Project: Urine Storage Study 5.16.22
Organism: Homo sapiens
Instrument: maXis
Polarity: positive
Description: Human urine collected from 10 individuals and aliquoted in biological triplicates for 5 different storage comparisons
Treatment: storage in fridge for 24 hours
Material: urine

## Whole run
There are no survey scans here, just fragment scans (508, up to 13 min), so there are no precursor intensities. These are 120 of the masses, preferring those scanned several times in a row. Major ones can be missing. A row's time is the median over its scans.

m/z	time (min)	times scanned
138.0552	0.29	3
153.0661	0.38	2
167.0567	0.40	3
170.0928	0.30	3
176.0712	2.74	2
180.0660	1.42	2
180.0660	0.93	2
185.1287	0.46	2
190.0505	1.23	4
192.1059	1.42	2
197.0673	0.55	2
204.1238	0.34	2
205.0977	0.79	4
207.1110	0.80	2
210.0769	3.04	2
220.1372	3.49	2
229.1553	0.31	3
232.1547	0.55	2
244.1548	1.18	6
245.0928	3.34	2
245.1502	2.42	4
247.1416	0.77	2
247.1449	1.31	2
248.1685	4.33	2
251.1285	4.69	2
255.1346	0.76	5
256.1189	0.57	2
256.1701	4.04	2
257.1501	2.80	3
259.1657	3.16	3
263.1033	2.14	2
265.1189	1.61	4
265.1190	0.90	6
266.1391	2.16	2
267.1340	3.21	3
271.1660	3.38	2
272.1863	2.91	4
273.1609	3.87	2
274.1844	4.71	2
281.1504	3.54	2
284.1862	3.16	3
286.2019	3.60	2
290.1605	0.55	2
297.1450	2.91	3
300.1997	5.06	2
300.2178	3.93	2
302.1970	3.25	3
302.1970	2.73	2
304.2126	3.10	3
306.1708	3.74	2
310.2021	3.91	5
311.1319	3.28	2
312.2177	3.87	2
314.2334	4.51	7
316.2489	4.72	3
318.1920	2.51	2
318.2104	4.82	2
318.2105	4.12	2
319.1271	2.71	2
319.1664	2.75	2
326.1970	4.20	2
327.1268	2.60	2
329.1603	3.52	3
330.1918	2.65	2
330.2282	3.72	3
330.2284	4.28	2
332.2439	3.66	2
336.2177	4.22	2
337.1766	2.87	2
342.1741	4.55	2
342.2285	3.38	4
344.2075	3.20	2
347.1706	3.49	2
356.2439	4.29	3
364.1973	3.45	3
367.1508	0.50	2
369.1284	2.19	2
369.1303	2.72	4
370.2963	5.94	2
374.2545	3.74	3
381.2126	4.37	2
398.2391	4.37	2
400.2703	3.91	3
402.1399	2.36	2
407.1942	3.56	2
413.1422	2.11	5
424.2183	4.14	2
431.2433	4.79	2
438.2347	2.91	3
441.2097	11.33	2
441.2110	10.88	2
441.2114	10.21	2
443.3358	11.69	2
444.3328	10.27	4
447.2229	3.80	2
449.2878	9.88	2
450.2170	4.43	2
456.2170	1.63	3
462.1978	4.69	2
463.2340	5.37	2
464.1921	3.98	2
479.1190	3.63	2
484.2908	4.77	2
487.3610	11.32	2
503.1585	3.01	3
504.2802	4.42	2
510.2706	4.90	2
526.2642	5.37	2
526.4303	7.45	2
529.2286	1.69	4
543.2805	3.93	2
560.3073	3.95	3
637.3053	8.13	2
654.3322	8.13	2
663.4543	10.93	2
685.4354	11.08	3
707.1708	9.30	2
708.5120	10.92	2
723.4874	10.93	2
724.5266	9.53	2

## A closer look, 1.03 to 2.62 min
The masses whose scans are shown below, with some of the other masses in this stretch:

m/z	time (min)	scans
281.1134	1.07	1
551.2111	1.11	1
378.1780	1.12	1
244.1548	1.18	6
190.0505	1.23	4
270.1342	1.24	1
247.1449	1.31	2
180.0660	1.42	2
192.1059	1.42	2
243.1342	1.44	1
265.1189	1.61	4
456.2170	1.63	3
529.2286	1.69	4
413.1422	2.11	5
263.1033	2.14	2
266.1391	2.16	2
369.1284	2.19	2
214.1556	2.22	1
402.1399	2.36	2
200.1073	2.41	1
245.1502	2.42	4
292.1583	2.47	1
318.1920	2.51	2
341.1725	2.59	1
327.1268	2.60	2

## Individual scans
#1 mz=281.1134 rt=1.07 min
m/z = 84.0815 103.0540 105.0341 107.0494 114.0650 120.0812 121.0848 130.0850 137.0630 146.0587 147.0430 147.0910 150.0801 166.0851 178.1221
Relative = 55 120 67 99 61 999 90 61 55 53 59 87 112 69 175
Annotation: Likely formula C13H16N2O5 ([M+H]+, ion C13H17N2O5+). This scan alone may not settle the call.
Peak formulas, by exact mass: 178.1221 = C11H16NO+; 120.0812 = C8H10N+; 107.0494 = C7H7O+; 105.0341 = C7H5O+; 103.0540 = C8H7+; 84.0815 = C5H10N+

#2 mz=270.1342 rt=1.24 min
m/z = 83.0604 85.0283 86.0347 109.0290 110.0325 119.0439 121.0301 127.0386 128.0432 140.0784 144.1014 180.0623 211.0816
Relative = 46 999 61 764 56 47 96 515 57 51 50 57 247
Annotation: Small ions: 109.0290 C6H5O2+, 85.0283 C4H5O2+. Formula: undetermined. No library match.

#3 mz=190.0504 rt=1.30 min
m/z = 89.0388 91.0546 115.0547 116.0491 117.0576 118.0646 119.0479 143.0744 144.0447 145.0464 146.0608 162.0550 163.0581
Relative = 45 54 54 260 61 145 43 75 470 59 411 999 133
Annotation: Likely Kynurenic acid, O=C(O)c1cc(=O)c2ccccc2[nH]1 (C10H7NO3, [M+H]+). Class: Quinolines and derivatives.
Possible structures for C10H7NO3 [M+H]+ (probability): 0.75 Kynurenic acid, O=C(O)c1cc(=O)c2ccccc2[nH]1; 0.05 8-hydroxy-2-quinolinecarboxylic acid, O=C(O)c1ccc2cccc(O)c2n1; 0.20 other
Peak formulas, by exact mass: 162.0550 = C9H8NO2+; 146.0608 = C9H8NO+; 144.0447 = C9H6NO+; 118.0646 = C8H8N+; 116.0491 = C8H6N+; 115.0547 = C9H7+; 91.0546 = C7H7+; 89.0388 = C7H5+

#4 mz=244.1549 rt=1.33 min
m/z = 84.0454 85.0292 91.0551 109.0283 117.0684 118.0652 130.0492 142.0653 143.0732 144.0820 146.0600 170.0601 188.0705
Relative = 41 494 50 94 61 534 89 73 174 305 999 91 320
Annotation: Lipid: CAR 5:1 (C12H21NO4, [M+H]+).
Peak formulas, by exact mass: 146.0600 = C9H8NO+; 144.0820 = C10H10N+; 143.0732 = C10H9N+•; 142.0653 = C10H8N+; 130.0492 = C5H8NO3+; 118.0652 = C8H8N+; 109.0283 = C6H5O2+; 91.0551 = C7H7+; 85.0292 = C4H5O2+; 84.0454 = C4H6NO+

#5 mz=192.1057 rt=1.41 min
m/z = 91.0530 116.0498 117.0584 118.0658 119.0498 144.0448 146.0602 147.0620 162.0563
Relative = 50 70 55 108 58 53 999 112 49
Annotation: Best ion formula, uncertain: C8H18NO2S+. The call may need more than this one scan. Some main peaks are unassigned, so the spectrum may be mixed.

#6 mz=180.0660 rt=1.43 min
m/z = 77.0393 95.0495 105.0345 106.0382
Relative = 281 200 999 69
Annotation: Composition C9H10NO3+; not identified further. This ion alone may not settle the call.
Peak formulas, by exact mass: 105.0345 = C7H5O+; 95.0495 = C6H7O+; 77.0393 = C6H5+

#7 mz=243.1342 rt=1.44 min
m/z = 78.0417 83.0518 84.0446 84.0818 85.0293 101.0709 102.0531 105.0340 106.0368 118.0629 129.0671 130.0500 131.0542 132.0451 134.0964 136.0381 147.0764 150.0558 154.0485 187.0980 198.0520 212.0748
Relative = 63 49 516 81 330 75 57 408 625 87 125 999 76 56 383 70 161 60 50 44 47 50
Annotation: Best ion formula, uncertain: C11H19N2O4+.
Peak formulas, by exact mass: 150.0558 = C8H8NO2+; 147.0764 = C5H11N2O3+; 134.0964 = C9H12N+; 132.0451 = C8H6NO+; 130.0500 = C5H8NO3+; 105.0340 = C7H5O+; 101.0709 = C4H9N2O+; 85.0293 = C4H5O2+; 84.0818 = C5H10N+; 84.0446 = C4H6NO+

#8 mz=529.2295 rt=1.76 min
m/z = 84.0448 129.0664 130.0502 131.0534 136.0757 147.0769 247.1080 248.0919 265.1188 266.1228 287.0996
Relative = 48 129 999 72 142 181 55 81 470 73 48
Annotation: Composition C26H33N4O8+; not identified further. Class: Carboxylic acids and derivatives.
Peak formulas, by exact mass: 287.0996 = C10H15N4O6+; 265.1188 = C13H17N2O4+; 248.0919 = C13H14NO4+; 247.1080 = C13H15N2O3+; 147.0769 = C5H11N2O3+; 136.0757 = C8H10NO+; 130.0502 = C5H8NO3+; 129.0664 = C5H9N2O2+; 84.0448 = C4H6NO+

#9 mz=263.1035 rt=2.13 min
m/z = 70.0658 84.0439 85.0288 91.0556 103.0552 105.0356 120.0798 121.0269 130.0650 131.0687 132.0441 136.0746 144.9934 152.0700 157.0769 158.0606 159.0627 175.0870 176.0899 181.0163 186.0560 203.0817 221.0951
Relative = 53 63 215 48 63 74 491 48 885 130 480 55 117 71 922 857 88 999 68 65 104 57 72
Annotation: Likely formula C13H14N2O4 ([M+H]+, ion C13H15N2O4+).
Peak formulas, by exact mass: 203.0817 = C11H11N2O2+; 186.0560 = C11H8NO2+; 175.0870 = C10H11N2O+; 158.0606 = C10H8NO+; 157.0769 = C10H9N2+; 152.0700 = C8H10NO2+; 132.0441 = C8H6NO+; 130.0650 = C9H8N+; 103.0552 = C8H7+; 85.0288 = C4H5O2+; 84.0439 = C4H6NO+; 70.0658 = C4H8N+

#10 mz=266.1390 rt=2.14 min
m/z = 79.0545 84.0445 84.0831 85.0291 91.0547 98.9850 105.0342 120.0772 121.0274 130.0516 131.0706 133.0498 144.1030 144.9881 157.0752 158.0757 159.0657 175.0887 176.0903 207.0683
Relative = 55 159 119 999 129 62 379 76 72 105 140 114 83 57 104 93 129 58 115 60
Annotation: Composition C14H20NO4+; not identified further. Class: Benzene and substituted derivatives.
Peak formulas, by exact mass: 159.0657 = C7H11O4+; 144.1030 = C7H14NO2+; 133.0498 = C5H9O4+; 131.0706 = C6H11O3+; 105.0342 = C7H5O+; 91.0547 = C7H7+; 85.0291 = C4H5O2+; 84.0445 = C4H6NO+; 79.0545 = C6H7+

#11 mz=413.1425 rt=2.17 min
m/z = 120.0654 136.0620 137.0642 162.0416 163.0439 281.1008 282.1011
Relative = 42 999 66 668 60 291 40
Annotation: Level 2: N6-Threonylcarbamoyladenosine | C15H20N6O8 | [M+H]+ | CC(O)C(NC(=O)Nc1ncnc2c1ncn2C1OC(CO)C(O)C1O)C(=O)O. Belongs to Purine nucleosides.
Peak formulas, by exact mass: 281.1008 = C10H13N6O4+ from *n1cnc2c(NC(=O)NC(C(=O)O)C(C)O)ncnc21; 162.0416 = C6H4N5O+; 136.0620 = C5H6N5+ protonated adenine; 120.0654 = C4H10NO3+ from *NC(C(=O)O)C(C)O

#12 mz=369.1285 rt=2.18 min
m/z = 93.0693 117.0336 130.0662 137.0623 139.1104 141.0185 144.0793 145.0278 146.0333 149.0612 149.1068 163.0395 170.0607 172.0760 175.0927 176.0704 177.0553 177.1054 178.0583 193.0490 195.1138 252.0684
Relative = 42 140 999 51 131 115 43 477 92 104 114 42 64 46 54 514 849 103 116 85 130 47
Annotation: Likely formula C16H17NO8 ([M+NH4]+, ion C16H21N2O8+).
Possible structures for C16H17NO8 [M+NH4]+ (probability): 0.13 Indolylacetylglucuronide, O=C(Cc1c[nH]c2ccccc12)OC1OC(C(=O)O)C(O)C(O)C1O; 0.04 O=C(O)Cc1cn(C2OC(C(=O)O)C(O)C(O)C2O)c2ccccc12 (in silico); 0.83 other
Peak formulas, by exact mass: 195.1138 = C10H15N2O2+; 193.0490 = C10H9O4+; 177.0553 = C10H9O3+; 176.0704 = C10H10NO2+; 172.0760 = C11H10NO+; 170.0607 = C11H8NO+; 163.0395 = C9H7O3+; 149.1068 = C9H13N2+; 145.0278 = C9H5O2+; 141.0185 = C6H5O4+; 130.0662 = C9H8N+; 117.0336 = C8H5O+; 93.0693 = C7H9+

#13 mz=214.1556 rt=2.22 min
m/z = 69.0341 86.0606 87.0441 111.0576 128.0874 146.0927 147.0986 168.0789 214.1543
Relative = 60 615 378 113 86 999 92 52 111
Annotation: Likely formula C10H19N3O2 ([M+H]+, ion C10H20N3O2+).
Possible structures for C10H19N3O2 [M+H]+ (probability): 0.05 CC(C)=CCOC(=O)CCCN=C(N)N (in silico); 0.05 CC(C)=CCNC(N)=NCCCC(=O)O; 0.90 other
Peak formulas, by exact mass: 214.1543 = C10H20N3O2+ precursor; 146.0927 = C5H12N3O2+; 87.0441 = C4H7O2+; 86.0606 = C4H8NO+; 69.0341 = C4H5O+

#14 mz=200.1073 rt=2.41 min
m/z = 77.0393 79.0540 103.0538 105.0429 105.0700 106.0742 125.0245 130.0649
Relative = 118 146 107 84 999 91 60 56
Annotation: Composition C13H14NO+; not identified further.
Peak formulas, by exact mass: 130.0649 = C9H8N+; 105.0700 = C8H9+; 103.0538 = C8H7+; 79.0540 = C6H7+; 77.0393 = C6H5+

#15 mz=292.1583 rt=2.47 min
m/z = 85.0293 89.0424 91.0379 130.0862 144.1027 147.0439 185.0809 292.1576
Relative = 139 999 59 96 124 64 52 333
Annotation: Best ion formula, uncertain: C13H26NO4S+.
Peak formulas, by exact mass: 292.1576 = C13H26NO4S+ precursor; 185.0809 = C9H13O4+; 147.0439 = C9H7O2+; 144.1027 = C7H14NO2+; 130.0862 = C6H12NO2+; 89.0424 = C4H9S+; 85.0293 = C4H5O2+

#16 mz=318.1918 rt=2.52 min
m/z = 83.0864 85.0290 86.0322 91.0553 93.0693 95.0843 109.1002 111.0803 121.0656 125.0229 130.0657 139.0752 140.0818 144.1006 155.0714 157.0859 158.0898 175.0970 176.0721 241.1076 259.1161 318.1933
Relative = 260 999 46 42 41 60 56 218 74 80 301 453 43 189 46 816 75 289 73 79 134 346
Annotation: Tentatively the lipid CAR 8:1;O2 (C15H27NO6, [M+H]+).
Peak formulas, by exact mass: 318.1933 = C15H28NO6+ precursor; 241.1076 = C12H17O5+; 175.0970 = C8H15O4+; 157.0859 = C8H13O3+; 155.0714 = C8H11O3+; 139.0752 = C8H11O2+; 130.0657 = C9H8N+; 125.0229 = C6H5O3+; 121.0656 = C8H9O+; 111.0803 = C7H11O+; 93.0693 = C7H9+; 91.0553 = C7H7+; 85.0290 = C4H5O2+; 83.0864 = C6H11+

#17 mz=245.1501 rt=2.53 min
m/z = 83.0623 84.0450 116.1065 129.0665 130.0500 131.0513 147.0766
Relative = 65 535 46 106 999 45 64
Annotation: Level 2: C11H20N2O4 | [M+H]+ | CCCCCC(=O)NC(CCC(N)=O)C(=O)O.
Peak formulas, by exact mass: 147.0766 = C5H11N2O3+ from *NC(CCC(N)=O)C(=O)O; 130.0500 = C5H8NO3+ from *C(CCC(N)=O)C(=O)O; 129.0665 = C5H9N2O2+; 116.1065 = C6H14NO+ from *NC(=O)CCCCC; 84.0450 = C4H6NO+

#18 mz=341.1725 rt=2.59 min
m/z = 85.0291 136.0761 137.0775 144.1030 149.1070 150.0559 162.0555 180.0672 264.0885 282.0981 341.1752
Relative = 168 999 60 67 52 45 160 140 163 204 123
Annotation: Neutral losses: C3H9N to 282.0981. Small ions: 149.1070 C9H13N2+, 136.0761 C8H10NO+, 85.0291 C4H5O2+. Tentative formulas, best first: C17H21N6O2+ 0.09. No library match.

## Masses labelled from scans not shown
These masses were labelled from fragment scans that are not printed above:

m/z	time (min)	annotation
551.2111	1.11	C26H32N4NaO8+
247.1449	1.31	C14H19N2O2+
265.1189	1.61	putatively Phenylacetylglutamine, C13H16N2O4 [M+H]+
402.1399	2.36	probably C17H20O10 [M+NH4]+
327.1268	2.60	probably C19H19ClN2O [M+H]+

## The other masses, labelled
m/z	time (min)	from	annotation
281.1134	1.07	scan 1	probably C13H16N2O5 [M+H]+
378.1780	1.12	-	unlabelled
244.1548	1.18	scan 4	CAR 5:1, C12H21NO4 [M+H]+
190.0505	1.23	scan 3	likely Kynurenic acid, C10H7NO3 [M+H]+
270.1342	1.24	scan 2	unlabelled
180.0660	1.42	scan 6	probably C9H10NO3+
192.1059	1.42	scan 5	tentatively C8H18NO2S+ (the spectrum may be mixed)
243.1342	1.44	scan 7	tentatively C11H19N2O4+
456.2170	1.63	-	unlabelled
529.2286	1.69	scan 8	C26H33N4O8+
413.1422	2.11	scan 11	putatively N6-Threonylcarbamoyladenosine, C15H20N6O8 [M+H]+
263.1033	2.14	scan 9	probably C13H14N2O4 [M+H]+
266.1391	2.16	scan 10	C14H20NO4+
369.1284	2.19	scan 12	probably C16H17NO8 [M+NH4]+
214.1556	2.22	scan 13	probably C10H19N3O2 [M+H]+
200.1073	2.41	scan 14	C13H14NO+
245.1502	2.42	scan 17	putatively CCCCCC(=O)NC(CCC(N)=O)C(=O)O, C11H20N2O4 [M+H]+
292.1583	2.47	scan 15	tentatively C13H26NO4S+
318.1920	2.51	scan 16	tentatively CAR 8:1;O2, C15H27NO6 [M+H]+
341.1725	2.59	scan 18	unlabelled